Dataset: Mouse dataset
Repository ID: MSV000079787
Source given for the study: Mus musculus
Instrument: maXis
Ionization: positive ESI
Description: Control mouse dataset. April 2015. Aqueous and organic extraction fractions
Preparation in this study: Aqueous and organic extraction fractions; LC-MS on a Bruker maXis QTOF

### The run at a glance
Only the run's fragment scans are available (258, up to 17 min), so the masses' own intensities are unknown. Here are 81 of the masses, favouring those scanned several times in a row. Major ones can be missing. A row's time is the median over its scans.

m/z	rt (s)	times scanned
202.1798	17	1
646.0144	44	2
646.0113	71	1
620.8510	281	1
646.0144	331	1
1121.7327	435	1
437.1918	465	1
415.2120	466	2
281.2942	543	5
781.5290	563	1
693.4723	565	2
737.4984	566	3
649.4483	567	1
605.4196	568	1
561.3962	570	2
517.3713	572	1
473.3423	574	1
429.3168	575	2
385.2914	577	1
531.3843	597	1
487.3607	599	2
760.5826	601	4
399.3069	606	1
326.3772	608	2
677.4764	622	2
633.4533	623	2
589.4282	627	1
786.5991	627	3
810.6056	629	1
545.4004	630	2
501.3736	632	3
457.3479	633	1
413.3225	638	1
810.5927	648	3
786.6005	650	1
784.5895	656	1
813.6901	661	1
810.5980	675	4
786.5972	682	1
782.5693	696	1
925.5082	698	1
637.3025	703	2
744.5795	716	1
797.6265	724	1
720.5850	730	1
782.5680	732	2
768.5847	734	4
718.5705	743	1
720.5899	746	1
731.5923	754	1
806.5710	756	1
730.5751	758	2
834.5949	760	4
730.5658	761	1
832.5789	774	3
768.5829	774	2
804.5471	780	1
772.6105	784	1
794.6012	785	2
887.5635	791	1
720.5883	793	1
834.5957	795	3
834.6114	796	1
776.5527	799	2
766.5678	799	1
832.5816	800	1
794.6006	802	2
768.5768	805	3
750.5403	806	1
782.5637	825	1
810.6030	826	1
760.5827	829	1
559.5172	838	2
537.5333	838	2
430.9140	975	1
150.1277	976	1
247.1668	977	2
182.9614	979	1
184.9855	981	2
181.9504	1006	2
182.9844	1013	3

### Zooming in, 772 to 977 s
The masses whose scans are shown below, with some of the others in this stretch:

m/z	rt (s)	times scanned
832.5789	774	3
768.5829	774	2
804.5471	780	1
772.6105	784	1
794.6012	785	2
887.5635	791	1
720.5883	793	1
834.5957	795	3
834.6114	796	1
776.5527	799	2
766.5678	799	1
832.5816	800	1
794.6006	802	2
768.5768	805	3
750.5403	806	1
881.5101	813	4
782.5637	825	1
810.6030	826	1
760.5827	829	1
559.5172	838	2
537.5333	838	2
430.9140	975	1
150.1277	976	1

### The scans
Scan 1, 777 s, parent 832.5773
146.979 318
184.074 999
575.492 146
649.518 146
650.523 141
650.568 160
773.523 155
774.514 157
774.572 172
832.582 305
Likely the lipid PC 40:7 (C48H82NO8P, [M+H]+). A better scan would help confirm this.

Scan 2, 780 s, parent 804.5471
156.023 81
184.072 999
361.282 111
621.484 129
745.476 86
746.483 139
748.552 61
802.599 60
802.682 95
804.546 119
A weak lead: PC 38:7, C46H78NO8P, [M+H]+.

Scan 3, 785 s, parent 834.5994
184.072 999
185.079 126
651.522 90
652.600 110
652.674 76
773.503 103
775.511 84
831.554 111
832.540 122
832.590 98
[M+H]+ of PC 40:6, C48H84NO8P (rule-based lipid annotation).

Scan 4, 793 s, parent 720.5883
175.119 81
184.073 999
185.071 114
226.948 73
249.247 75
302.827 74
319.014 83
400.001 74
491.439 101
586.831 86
[M+H]+ of PC O-32:0, C40H82NO7P (rule-based lipid annotation).

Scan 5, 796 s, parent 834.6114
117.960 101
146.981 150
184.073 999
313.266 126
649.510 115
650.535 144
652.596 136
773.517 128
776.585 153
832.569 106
Tentative composition C47H90KNO6P+. Another ion of the same compound would help confirm this.

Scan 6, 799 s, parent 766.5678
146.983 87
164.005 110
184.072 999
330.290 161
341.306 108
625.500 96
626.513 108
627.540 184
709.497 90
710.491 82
Tentative composition C44H81NO7P+.

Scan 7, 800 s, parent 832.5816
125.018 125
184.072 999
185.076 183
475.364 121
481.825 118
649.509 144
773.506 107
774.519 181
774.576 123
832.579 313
Mass differences fit C3H9N to 773.506. Likely the lipid PC 40:7 (C48H82NO8P, [M+H]+).

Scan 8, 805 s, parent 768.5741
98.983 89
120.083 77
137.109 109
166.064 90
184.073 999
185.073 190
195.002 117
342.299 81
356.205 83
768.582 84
Tentative composition C40H83NO10P+.

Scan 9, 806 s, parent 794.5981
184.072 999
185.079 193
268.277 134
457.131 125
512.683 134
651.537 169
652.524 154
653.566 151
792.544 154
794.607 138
Likely the lipid PC O-38:5 (C46H84NO7P, [M+H]+). A better scan would help confirm this.

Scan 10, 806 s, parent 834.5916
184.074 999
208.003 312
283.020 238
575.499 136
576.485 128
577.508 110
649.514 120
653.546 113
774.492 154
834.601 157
A weak lead: PC 40:6, C48H84NO8P, [M+H]+. A better scan would help confirm this.

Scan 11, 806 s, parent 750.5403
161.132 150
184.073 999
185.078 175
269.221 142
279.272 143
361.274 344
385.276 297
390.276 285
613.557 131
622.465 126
Composition C43H77NO7P+; not identified further. A better scan would help confirm this.

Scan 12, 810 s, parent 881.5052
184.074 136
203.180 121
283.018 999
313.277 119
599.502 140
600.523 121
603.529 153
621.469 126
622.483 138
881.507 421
A weak lead: PI 36:4, C45H79O13P, [M+Na]+. A better scan would help confirm this.

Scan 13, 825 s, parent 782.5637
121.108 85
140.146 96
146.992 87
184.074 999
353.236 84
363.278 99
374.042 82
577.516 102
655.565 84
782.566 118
Tentative composition C42H82NNaO8P+.

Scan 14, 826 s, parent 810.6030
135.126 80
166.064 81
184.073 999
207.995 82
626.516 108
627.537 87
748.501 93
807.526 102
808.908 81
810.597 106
PC 38:4, C46H84NO8P, [M+H]+; phosphatidylcholine by its class-specific fragments.

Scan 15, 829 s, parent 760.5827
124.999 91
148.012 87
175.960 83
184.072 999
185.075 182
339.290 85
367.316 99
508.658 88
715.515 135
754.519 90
PC 34:1, C42H82NO8P, [M+H]+; phosphatidylcholine by its class-specific fragments.

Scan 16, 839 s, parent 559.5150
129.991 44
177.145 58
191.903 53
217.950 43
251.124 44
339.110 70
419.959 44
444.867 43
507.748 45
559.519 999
Composition C34H68N2NaO2+; not identified further. Another ion of the same compound would help confirm this.

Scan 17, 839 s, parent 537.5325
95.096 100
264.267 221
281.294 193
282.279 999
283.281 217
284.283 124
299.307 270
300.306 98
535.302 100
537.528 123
Tentative composition C34H69N2O2+.
Structure candidates for C34H68N2O2 [M+H]+, most likely first: 29% N-[2-(hexadecanoylamino)ethyl]hexadecanamide, CCCCCCCCCCCCCCCC(=O)NCCNC(=O)CCCCCCCCCCCCCCC | 71% something else

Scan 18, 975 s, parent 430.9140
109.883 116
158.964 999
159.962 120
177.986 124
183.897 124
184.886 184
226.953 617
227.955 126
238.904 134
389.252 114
Reads as salt cluster ion. A better scan would help confirm this.

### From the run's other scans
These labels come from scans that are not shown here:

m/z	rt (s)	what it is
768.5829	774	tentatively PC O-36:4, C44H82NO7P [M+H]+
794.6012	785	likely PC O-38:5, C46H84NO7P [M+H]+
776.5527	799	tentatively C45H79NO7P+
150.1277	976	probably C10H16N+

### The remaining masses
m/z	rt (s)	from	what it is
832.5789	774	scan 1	likely PC 40:7, C48H82NO8P [M+H]+
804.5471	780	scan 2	tentatively PC 38:7, C46H78NO8P [M+H]+
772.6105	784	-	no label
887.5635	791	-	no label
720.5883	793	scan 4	PC O-32:0, C40H82NO7P [M+H]+
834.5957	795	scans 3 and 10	PC 40:6, C48H84NO8P [M+H]+
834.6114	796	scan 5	tentatively C47H90KNO6P+
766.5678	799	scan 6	tentatively C44H81NO7P+
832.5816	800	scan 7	likely PC 40:7, C48H82NO8P [M+H]+
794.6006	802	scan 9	likely PC O-38:5, C46H84NO7P [M+H]+
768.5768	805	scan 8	tentatively C40H83NO10P+
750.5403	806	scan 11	probably C43H77NO7P+
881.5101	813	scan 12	tentatively PI 36:4, C45H79O13P [M+Na]+
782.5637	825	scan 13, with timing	probably [M+Na]+ of the molecule that gives 760.5827 (PC 34:1)
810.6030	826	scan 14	PC 38:4, C46H84NO8P [M+H]+
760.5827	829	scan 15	PC 34:1, C42H82NO8P [M+H]+
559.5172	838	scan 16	probably C34H68N2NaO2+
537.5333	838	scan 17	tentatively C34H69N2O2+
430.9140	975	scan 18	probably a salt cluster ion

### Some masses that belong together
- At 829 s, 2 masses probably come from one molecule, PC 34:1 (C42H82NO8P): 760.5827 [M+H]+ and 782.5637 [M+Na]+.